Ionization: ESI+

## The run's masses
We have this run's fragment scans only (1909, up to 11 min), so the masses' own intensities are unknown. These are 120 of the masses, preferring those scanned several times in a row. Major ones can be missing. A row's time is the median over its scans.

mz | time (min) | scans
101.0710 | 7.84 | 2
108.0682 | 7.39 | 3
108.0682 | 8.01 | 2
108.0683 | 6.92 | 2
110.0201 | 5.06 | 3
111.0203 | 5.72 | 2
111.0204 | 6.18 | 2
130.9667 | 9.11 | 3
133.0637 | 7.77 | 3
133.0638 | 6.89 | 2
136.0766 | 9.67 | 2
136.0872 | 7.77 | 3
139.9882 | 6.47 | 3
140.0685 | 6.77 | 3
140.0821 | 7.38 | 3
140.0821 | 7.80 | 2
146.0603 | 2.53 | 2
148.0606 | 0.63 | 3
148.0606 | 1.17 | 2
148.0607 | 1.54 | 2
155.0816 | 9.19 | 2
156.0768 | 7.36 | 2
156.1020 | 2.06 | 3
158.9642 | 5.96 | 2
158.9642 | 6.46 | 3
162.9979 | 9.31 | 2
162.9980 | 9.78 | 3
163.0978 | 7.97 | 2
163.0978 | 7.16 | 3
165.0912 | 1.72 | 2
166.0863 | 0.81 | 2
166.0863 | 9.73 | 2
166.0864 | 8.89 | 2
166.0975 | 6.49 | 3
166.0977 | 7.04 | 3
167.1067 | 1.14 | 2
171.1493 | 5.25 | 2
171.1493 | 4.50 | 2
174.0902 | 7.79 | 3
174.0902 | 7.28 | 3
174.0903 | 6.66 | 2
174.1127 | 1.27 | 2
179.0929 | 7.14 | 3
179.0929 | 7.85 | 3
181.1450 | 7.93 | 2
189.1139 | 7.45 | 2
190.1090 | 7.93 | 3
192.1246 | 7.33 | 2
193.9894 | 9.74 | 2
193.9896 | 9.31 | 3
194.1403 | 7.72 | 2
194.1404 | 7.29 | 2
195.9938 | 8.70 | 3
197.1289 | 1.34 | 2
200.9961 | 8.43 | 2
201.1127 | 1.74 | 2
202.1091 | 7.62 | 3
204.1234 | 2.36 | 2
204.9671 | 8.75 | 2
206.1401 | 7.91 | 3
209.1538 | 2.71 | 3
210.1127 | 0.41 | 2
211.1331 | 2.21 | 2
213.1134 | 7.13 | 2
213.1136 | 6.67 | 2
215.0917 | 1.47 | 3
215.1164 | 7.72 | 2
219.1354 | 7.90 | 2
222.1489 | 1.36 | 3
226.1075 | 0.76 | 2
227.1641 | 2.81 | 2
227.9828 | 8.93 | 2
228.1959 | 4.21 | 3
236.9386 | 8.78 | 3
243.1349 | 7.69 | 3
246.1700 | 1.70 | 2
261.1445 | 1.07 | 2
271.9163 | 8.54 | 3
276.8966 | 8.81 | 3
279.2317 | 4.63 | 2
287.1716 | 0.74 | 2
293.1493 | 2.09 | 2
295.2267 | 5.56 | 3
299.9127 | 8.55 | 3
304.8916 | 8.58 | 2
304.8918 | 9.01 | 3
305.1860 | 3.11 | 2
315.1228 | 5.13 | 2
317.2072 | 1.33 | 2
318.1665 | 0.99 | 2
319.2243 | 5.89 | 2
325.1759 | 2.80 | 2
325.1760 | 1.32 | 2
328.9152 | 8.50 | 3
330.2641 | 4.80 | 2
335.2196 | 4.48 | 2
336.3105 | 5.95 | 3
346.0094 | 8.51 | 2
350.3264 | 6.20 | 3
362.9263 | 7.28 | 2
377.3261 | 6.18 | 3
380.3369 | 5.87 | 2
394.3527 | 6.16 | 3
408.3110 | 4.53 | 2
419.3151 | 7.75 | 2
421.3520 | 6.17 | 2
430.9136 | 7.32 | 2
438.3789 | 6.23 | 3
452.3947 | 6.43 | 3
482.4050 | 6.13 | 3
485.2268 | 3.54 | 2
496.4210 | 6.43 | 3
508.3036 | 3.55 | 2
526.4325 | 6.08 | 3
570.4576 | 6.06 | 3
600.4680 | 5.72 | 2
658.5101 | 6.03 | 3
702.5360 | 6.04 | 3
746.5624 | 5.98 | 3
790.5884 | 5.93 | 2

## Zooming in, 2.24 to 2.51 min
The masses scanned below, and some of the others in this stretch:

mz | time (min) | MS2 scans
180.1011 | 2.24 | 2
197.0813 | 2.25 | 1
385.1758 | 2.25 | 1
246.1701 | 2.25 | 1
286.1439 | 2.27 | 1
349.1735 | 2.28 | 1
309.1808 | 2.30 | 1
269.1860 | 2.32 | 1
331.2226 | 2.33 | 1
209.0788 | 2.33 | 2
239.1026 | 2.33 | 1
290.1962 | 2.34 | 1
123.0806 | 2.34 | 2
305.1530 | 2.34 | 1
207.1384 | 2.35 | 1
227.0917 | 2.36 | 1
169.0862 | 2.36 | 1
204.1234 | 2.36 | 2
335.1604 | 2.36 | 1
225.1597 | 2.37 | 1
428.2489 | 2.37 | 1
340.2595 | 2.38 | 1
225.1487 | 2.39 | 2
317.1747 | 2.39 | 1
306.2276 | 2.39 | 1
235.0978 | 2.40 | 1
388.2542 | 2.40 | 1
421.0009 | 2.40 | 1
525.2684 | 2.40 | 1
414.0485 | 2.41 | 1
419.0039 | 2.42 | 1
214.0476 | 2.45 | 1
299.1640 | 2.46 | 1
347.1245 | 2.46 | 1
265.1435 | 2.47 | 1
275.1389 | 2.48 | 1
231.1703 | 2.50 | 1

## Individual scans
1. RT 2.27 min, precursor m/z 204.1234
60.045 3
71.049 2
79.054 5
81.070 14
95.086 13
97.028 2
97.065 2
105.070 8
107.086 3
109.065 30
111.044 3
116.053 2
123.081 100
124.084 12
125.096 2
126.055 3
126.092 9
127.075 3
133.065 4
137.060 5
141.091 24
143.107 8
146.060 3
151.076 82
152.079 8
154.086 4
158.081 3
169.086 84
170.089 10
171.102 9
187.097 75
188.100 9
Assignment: Composition C9H18NO4+; not identified further.
Annotated peaks:
- m/z 187.097 C9H15O4+ loss of NH3
- m/z 169.086 C9H13O3+ loss of H2O + NH3
- m/z 151.076 C9H11O2+ loss of 2 H2O + NH3
- m/z 143.107 C8H15O2+ loss of CH3NO2
- m/z 141.091 C8H13O2+ loss of CH5NO2
- m/z 137.060 C8H9O2+
- m/z 123.081 C8H11O+
- m/z 109.065 C7H9O+
- m/z 105.070 C8H9+
- m/z 95.086 C7H11+
- m/z 81.070 C6H9+
- m/z 79.054 C6H7+

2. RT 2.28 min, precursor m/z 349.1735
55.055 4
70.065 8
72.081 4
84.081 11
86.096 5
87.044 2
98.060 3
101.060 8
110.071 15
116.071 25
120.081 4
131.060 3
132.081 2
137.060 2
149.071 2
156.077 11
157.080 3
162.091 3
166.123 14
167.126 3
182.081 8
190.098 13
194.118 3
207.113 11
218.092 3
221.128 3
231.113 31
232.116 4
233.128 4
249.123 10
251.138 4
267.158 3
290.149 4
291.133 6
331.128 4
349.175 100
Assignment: Best ion formula, uncertain: C16H26N2NaO5+. This ion alone may not settle the call.
Annotated peaks:
- m/z 349.175 C16H26N2NaO5+ (precursor)
- m/z 290.149 C15H23NaO4+•
- m/z 267.158 C13H24NaO4+ loss of C3H2N2O
- m/z 249.123 C13H17N2O3+
- m/z 233.128 C13H17N2O2+
- m/z 231.113 C13H15N2O2+
- m/z 221.128 C12H17N2O2+
- m/z 207.113 C11H15N2O2+
- m/z 194.118 C11H16NO2+
- m/z 182.081 C9H12NO3+
- m/z 166.123 C10H16NO+
- m/z 162.091 C10H12NO+
- m/z 149.071 C8H9N2O+
- m/z 137.060 C8H9O2+
- m/z 132.081 C9H10N+
- m/z 131.060 C8H7N2+
- m/z 120.081 C8H10N+
- m/z 116.071 C5H10NO2+
- m/z 101.060 C5H9O2+
- m/z 98.060 C5H8NO+
- m/z 87.044 C4H7O2+
- m/z 86.096 C5H12N+
- m/z 84.081 C5H10N+
- m/z 72.081 C4H10N+
- m/z 70.065 C4H8N+
- m/z 55.055 C4H7+

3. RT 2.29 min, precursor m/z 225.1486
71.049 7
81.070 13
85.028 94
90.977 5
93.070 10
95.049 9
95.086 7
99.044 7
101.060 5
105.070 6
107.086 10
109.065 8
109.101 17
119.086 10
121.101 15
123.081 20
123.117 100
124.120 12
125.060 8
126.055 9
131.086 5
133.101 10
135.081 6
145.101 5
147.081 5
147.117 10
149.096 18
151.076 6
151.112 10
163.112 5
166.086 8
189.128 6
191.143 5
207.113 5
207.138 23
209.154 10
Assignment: Composition C13H21O3+; not identified further.
Annotated peaks:
- m/z 207.138 C13H19O2+ loss of H2O
- m/z 189.128 C13H17O+ loss of 2 H2O
- m/z 163.112 C11H15O+ loss of C2H6O2
- m/z 151.112 C10H15O+ loss of C3H6O2
- m/z 151.076 C9H11O2+ loss of C4H10O
- m/z 149.096 C10H13O+ loss of C3H8O2
- m/z 147.117 C11H15+ loss of C2H6O3
- m/z 147.081 C10H11O+
- m/z 145.101 C11H13+
- m/z 135.081 C9H11O+ loss of C4H10O2
- m/z 133.101 C10H13+ loss of C3H8O3
- m/z 131.086 C10H11+
- m/z 125.060 C7H9O2+
- m/z 123.117 C9H15+
- m/z 123.081 C8H11O+
- m/z 121.101 C9H13+
- m/z 119.086 C9H11+
- m/z 109.101 C8H13+
- m/z 109.065 C7H9O+
- m/z 107.086 C8H11+
- m/z 105.070 C8H9+
- m/z 101.060 C5H9O2+
- m/z 99.044 C5H7O2+
- m/z 95.086 C7H11+
- m/z 95.049 C6H7O+
- m/z 93.070 C7H9+
- m/z 85.028 C4H5O2+
- m/z 81.070 C6H9+
- m/z 71.049 C4H7O+

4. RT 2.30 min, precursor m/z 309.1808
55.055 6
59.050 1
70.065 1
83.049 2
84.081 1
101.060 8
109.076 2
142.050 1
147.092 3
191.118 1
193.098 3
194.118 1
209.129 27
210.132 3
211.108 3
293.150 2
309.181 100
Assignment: Best ion formula, uncertain: C16H25N2O4+.
Annotated peaks:
- m/z 309.181 C16H25N2O4+ (precursor)
- m/z 293.150 C15H21N2O4+ loss of CH4
- m/z 211.108 C10H15N2O3+ loss of C6H10O
- m/z 209.129 C11H17N2O2+
- m/z 194.118 C11H16NO2+
- m/z 193.098 C10H13N2O2+
- m/z 147.092 C9H11N2+
- m/z 109.076 C6H9N2+
- m/z 101.060 C5H9O2+
- m/z 83.049 C5H7O+
- m/z 55.055 C4H7+

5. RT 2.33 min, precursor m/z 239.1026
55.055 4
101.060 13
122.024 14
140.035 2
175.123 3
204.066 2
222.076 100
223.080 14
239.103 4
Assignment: Composition C11H15N2O4+; not identified further.
Annotated peaks:
- m/z 239.103 C11H15N2O4+ (precursor)
- m/z 222.076 C11H12NO4+ loss of NH3
- m/z 122.024 C6H4NO2+
- m/z 101.060 C5H9O2+
- m/z 55.055 C4H7+

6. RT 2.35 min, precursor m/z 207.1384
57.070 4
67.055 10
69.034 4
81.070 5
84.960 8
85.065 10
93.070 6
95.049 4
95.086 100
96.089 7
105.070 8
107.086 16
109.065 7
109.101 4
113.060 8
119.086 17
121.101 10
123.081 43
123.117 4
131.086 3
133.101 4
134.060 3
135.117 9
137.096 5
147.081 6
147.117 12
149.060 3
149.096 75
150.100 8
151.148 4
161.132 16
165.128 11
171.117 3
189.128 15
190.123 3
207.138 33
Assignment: Composition C13H19O2+; not identified further.
Annotated peaks:
- m/z 207.138 C13H19O2+ (precursor)
- m/z 189.128 C13H17O+ loss of H2O
- m/z 165.128 C11H17O+ loss of C2H2O
- m/z 161.132 C12H17+ loss of CH2O2
- m/z 149.096 C10H13O+ loss of C3H6O
- m/z 147.117 C11H15+ loss of C2H4O2
- m/z 147.081 C10H11O+ loss of C3H8O
- m/z 137.096 C9H13O+ loss of C4H6O
- m/z 135.117 C10H15+ loss of C3H4O2
- m/z 123.081 C8H11O+ loss of C5H8O
- m/z 121.101 C9H13+ loss of C4H6O2
- m/z 119.086 C9H11+ loss of C4H8O2
- m/z 113.060 C6H9O2+ loss of C7H10
- m/z 109.065 C7H9O+ loss of C6H10O
- m/z 107.086 C8H11+
- m/z 105.070 C8H9+
- m/z 95.086 C7H11+
- m/z 93.070 C7H9+
- m/z 85.065 C5H9O+
- m/z 81.070 C6H9+
- m/z 67.055 C5H7+

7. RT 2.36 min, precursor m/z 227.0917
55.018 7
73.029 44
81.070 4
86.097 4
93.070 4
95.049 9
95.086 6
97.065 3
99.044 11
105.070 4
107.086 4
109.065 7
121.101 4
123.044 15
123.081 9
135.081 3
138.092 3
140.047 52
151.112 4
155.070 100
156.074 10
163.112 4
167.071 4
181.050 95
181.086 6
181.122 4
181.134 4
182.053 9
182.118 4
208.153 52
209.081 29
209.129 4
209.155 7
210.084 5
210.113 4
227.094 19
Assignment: Ion C11H15O5+, likely [M+H]+ of C11H14O5; structure open. Class: Organooxygen compounds.
Annotated peaks:
- m/z 227.094 C11H15O5+ (precursor)
- m/z 209.081 C11H13O4+ loss of H2O
- m/z 181.086 C10H13O3+ loss of CH2O2
- m/z 181.050 C9H9O4+ loss of C2H6O
- m/z 155.070 C8H11O3+ loss of C3H4O2
- m/z 140.047 C7H8O3+•
- m/z 123.081 C8H11O+
- m/z 123.044 C7H7O2+
- m/z 121.101 C9H13+
- m/z 109.065 C7H9O+
- m/z 99.044 C5H7O2+
- m/z 95.086 C7H11+
- m/z 95.049 C6H7O+
- m/z 73.029 C3H5O2+
- m/z 55.018 C3H3O+
Structure candidates for C11H14O5 [M+H]+, most likely first:
- COc1cc(C(=O)CCO)cc(OC)c1O, p=44%
- COc1cc(C(=O)CCO)cc(CO)c1O, p=3%
- not listed, p=53%

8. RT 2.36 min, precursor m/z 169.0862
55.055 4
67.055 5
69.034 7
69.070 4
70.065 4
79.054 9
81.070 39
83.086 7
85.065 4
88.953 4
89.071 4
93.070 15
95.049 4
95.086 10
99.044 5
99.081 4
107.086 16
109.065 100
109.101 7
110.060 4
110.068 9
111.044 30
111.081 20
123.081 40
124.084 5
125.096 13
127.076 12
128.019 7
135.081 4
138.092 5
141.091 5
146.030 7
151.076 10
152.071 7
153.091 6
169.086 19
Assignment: Ion C9H13O3+, likely [M+H]+ of C9H12O3; structure open.
Annotated peaks:
- m/z 169.086 C9H13O3+ (precursor)
- m/z 151.076 C9H11O2+ loss of H2O
- m/z 141.091 C8H13O2+ loss of CO
- m/z 127.076 C7H11O2+ loss of C2H2O
- m/z 125.096 C8H13O+ loss of CO2
- m/z 123.081 C8H11O+ loss of CH2O2
- m/z 111.081 C7H11O+ loss of C2H2O2
- m/z 111.044 C6H7O2+ loss of C3H6O
- m/z 109.065 C7H9O+ loss of C2H4O2
- m/z 107.086 C8H11+ loss of CH2O3
- m/z 99.081 C6H11O+ loss of C3H2O2
- m/z 99.044 C5H7O2+ loss of C4H6O
- m/z 95.086 C7H11+ loss of C2H2O3
- m/z 95.049 C6H7O+ loss of C3H6O2
- m/z 93.070 C7H9+ loss of C2H4O3
- m/z 83.086 C6H11+ loss of C3H2O3
- m/z 81.070 C6H9+ loss of C3H4O3
- m/z 79.054 C6H7+ loss of C3H6O3
- m/z 69.070 C5H9+
- m/z 69.034 C4H5O+
- m/z 67.055 C5H7+
- m/z 55.055 C4H7+
Structure candidates for C9H12O3 [M+H]+, most likely first:
- 3-methyl-2-(3-oxobutyl)-2H-furan-5-one, CC(=O)CCC1OC(=O)C=C1C, p=13%
- 3,5-dimethyl-5-(2-oxopropyl)furan-2-one, CC(=O)CC1(C)C=C(C)C(=O)O1, p=5%
- CC(=O)CCC1=C(C)COC1=O (in silico), p=4%
- not listed, p=78%

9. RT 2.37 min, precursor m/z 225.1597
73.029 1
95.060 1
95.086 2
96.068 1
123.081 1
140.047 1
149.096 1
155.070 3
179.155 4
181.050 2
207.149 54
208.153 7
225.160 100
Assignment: Composition C12H21N2O2+; not identified further.
Annotated peaks:
- m/z 225.160 C12H21N2O2+ (precursor)
- m/z 207.149 C12H19N2O+ loss of H2O
- m/z 179.155 C11H19N2+ loss of CH2O2
- m/z 95.086 C7H11+

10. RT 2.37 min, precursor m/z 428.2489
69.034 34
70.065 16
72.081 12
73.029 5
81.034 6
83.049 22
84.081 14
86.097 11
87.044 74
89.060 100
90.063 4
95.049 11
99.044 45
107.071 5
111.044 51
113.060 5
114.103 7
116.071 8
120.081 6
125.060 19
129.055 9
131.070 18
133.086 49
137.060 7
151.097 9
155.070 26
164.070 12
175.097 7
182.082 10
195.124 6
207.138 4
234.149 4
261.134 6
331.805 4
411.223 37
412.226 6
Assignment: Composition C18H38NO10+; not identified further.
Annotated peaks:
- m/z 411.223 C18H35O10+ loss of NH3
- m/z 195.124 C8H19O5+
- m/z 182.082 C9H12NO3+
- m/z 175.097 C8H15O4+
- m/z 164.070 C9H10NO2+
- m/z 155.070 C8H11O3+
- m/z 151.097 C6H15O4+
- m/z 137.060 C8H9O2+
- m/z 133.086 C6H13O3+
- m/z 131.070 C6H11O3+
- m/z 129.055 C6H9O3+
- m/z 125.060 C7H9O2+
- m/z 113.060 C6H9O2+
- m/z 111.044 C6H7O2+
- m/z 107.071 C4H11O3+
- m/z 99.044 C5H7O2+
- m/z 95.049 C6H7O+
- m/z 89.060 C4H9O2+
- m/z 87.044 C4H7O2+
- m/z 83.049 C5H7O+
- m/z 81.034 C5H5O+
- m/z 73.029 C3H5O2+
- m/z 69.034 C4H5O+

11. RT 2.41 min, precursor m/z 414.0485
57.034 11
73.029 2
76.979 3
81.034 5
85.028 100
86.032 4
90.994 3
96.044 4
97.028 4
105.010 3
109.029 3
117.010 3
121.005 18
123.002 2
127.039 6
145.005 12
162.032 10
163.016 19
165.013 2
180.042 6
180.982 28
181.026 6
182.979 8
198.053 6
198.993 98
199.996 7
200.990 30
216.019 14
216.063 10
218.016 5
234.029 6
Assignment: [M+NH4]+ of C12H19Cl3O8; probably Sucralose, OCC1OC(OC2(CCl)OC(CCl)C(O)C2O)C(O)C(O)C1Cl or a near isomer. Class: Organooxygen compounds.
Annotated peaks:
- m/z 234.029 C6H14Cl2NO4+
- m/z 216.063 C6H15ClNO5+
- m/z 216.019 C6H12Cl2NO3+
- m/z 198.993 C6H9Cl2O3+
- m/z 198.053 C6H13ClNO4+
- m/z 181.026 C6H10ClO4+
- m/z 180.982 C6H7Cl2O2+
- m/z 180.042 C6H11ClNO3+
- m/z 163.016 C6H8ClO3+
- m/z 162.032 C6H9ClNO2+
- m/z 145.005 C6H6ClO2+
- m/z 127.039 C6H7O3+
- m/z 121.005 C4H6ClO2+
- m/z 97.028 C5H5O2+
- m/z 85.028 C4H5O2+
- m/z 81.034 C5H5O+
- m/z 57.034 C3H5O+
Structure candidates for C12H19Cl3O8 [M+NH4]+, most likely first:
- Sucralose, OCC1OC(OC2(CCl)OC(CCl)C(O)C2O)C(O)C(O)C1Cl, p=46%
- OCC1OC(CCl)(OC2OC(CCl)C(Cl)C(O)C2O)C(O)C1O, p=8%
- OC1C(CCl)OC(OC2(CCl)OC(CCl)C(O)C2O)C(O)C1O, p=6%
- OCC1(OC2OC(CCl)C(Cl)C(O)C2O)OC(CCl)C(O)C1O, p=5%
- not listed, p=35%

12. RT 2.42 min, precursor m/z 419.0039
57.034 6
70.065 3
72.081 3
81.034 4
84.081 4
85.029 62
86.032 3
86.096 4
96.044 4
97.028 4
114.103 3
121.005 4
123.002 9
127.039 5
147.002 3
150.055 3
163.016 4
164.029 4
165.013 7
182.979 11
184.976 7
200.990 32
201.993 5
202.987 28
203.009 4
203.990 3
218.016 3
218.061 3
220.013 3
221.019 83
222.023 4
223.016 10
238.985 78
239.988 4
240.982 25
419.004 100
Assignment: Appears at about the same time as scan 11, and together they fit one molecule, C12H19Cl3O8, as [M+NH4]+ there and [M+Na]+ here. [M+Na]+ of C12H19Cl3O8; probably Sucralose, OCC1OC(OC2(CCl)OC(CCl)C(O)C2O)C(O)C(O)C1Cl or a near isomer. Class: Organooxygen compounds.
Annotated peaks:
- m/z 419.004 C12H19Cl3NaO8+ (precursor)
- m/z 240.982 C11H7Cl2O2+
- m/z 238.985 C6H10Cl2NaO4+
- m/z 223.016 C11H8ClO3+
- m/z 221.019 C6H11ClNaO5+
- m/z 203.009 C6H9ClNaO4+
- m/z 127.039 C6H7O3+
- m/z 97.028 C5H5O2+
- m/z 85.029 C4H5O2+
- m/z 81.034 C5H5O+
- m/z 57.034 C3H5O+

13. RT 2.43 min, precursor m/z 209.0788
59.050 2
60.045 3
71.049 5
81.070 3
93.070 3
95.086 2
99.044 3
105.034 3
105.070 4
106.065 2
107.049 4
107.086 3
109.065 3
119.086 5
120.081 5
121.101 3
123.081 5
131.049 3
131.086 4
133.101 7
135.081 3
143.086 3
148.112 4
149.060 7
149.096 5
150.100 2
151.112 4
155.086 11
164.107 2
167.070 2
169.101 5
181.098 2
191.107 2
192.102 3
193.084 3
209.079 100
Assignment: Low-mass fragments fit 123.081 C8H11O+, 109.065 C7H9O+, 107.086 C8H11+, 106.065 C7H8N+, 99.044 C5H7O2+, 95.086 C7H11+, 93.070 C7H9+, 81.070 C6H9+, 71.049 C4H7O+, 60.045 C2H6NO+, 59.050 C3H7O+.

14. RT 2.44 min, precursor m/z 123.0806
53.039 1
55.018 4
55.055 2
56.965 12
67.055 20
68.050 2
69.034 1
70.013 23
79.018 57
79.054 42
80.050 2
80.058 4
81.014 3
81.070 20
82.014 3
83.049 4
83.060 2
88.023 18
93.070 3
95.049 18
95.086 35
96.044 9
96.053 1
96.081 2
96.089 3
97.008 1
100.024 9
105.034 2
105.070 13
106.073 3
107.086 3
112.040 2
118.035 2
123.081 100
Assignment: Ion C8H11O+, likely [M+H]+ of C8H10O; structure open.
Annotated peaks:
- m/z 123.081 C8H11O+ (precursor)
- m/z 105.070 C8H9+ loss of H2O
- m/z 95.086 C7H11+ loss of CO
- m/z 95.049 C6H7O+ loss of C2H4
- m/z 93.070 C7H9+ loss of CH2O
- m/z 83.049 C5H7O+ loss of C3H4
- m/z 81.070 C6H9+ loss of C2H2O
- m/z 79.054 C6H7+ loss of C2H4O
- m/z 79.018 C5H3O+ loss of C3H8
- m/z 67.055 C5H7+ loss of C3H4O
- m/z 55.018 C3H3O+ loss of C5H8

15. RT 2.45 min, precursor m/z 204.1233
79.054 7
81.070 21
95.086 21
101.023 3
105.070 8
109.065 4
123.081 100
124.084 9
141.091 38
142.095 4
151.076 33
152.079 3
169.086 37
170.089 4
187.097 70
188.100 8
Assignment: Composition C9H18NO4+; not identified further.
Annotated peaks:
- m/z 187.097 C9H15O4+ loss of NH3
- m/z 169.086 C9H13O3+ loss of H2O + NH3
- m/z 151.076 C9H11O2+ loss of 2 H2O + NH3
- m/z 141.091 C8H13O2+ loss of CH5NO2
- m/z 123.081 C8H11O+
- m/z 105.070 C8H9+
- m/z 95.086 C7H11+
- m/z 81.070 C6H9+
- m/z 79.054 C6H7+

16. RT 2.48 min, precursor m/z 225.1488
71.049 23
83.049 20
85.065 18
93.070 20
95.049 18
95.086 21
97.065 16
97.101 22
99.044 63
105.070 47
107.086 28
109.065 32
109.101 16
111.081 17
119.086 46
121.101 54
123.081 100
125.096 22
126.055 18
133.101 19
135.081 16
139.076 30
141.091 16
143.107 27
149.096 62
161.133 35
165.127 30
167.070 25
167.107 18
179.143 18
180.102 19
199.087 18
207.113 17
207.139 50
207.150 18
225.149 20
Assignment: Composition C13H21O3+; not identified further.
Annotated peaks:
- m/z 225.149 C13H21O3+ (precursor)
- m/z 207.139 C13H19O2+ loss of H2O
- m/z 179.143 C12H19O+ loss of CH2O2
- m/z 167.107 C10H15O2+ loss of C3H6O
- m/z 167.070 C9H11O3+ loss of C4H10
- m/z 165.127 C11H17O+ loss of C2H4O2
- m/z 161.133 C12H17+ loss of CH2O2 + H2O
- m/z 149.096 C10H13O+ loss of C3H8O2
- m/z 143.107 C8H15O2+ loss of C5H6O
- m/z 141.091 C8H13O2+ loss of C5H8O
- m/z 139.076 C8H11O2+ loss of C5H10O
- m/z 135.081 C9H11O+ loss of C4H10O2
- m/z 133.101 C10H13+ loss of C3H8O3
- m/z 125.096 C8H13O+
- m/z 123.081 C8H11O+
- m/z 121.101 C9H13+
- m/z 119.086 C9H11+
- m/z 111.081 C7H11O+
- m/z 109.101 C8H13+
- m/z 109.065 C7H9O+
- m/z 107.086 C8H11+
- m/z 105.070 C8H9+
- m/z 99.044 C5H7O2+
- m/z 97.101 C7H13+
- m/z 97.065 C6H9O+
- m/z 95.086 C7H11+
- m/z 95.049 C6H7O+
- m/z 93.070 C7H9+
- m/z 85.065 C5H9O+
- m/z 83.049 C5H7O+
- m/z 71.049 C4H7O+

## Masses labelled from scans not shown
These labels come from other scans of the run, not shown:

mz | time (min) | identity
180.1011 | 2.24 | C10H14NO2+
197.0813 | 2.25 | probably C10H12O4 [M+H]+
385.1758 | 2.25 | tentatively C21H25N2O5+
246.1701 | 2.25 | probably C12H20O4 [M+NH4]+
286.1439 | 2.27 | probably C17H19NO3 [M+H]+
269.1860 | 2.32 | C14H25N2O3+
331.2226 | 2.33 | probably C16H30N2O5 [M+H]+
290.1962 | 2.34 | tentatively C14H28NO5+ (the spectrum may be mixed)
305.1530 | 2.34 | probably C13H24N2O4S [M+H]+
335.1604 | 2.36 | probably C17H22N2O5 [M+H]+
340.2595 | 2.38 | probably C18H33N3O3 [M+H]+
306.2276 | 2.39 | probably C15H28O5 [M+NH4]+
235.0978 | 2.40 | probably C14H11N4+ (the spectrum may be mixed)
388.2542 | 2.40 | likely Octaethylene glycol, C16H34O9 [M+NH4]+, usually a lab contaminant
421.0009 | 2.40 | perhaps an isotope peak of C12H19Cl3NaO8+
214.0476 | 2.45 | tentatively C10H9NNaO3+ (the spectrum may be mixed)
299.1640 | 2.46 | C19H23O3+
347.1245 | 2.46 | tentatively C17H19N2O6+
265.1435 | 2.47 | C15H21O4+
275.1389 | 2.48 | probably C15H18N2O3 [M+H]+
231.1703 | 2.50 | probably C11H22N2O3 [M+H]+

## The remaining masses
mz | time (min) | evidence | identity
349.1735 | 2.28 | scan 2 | tentatively C16H26N2NaO5+
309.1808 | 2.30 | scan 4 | tentatively C16H25N2O4+
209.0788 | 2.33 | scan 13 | unassigned
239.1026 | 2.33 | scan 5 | C11H15N2O4+
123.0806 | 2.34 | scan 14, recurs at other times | probably C8H10O [M+H]+ (perhaps background, or a peak's tail)
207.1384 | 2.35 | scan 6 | C13H19O2+
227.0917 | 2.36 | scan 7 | probably C11H14O5 [M+H]+
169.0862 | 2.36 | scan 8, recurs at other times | probably C9H12O3 [M+H]+ (perhaps background, or a peak's tail)
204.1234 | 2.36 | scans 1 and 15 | C9H18NO4+
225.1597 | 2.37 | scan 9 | C12H21N2O2+
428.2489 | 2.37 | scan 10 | C18H38NO10+, in a PEG-type series, so probably a contaminant
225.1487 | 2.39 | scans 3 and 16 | C13H21O3+
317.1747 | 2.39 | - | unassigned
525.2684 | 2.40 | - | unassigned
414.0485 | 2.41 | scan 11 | likely Sucralose or an isomer, C12H19Cl3O8 [M+NH4]+
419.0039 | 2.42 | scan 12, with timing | probably [M+Na]+ of the molecule that gives 414.0485 (likely Sucralose or an isomer)

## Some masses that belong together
- At 2.41 min, 2 masses probably come from one molecule, likely Sucralose or an isomer (C12H19Cl3O8): 414.0485 [M+NH4]+ and 419.0039 [M+Na]+.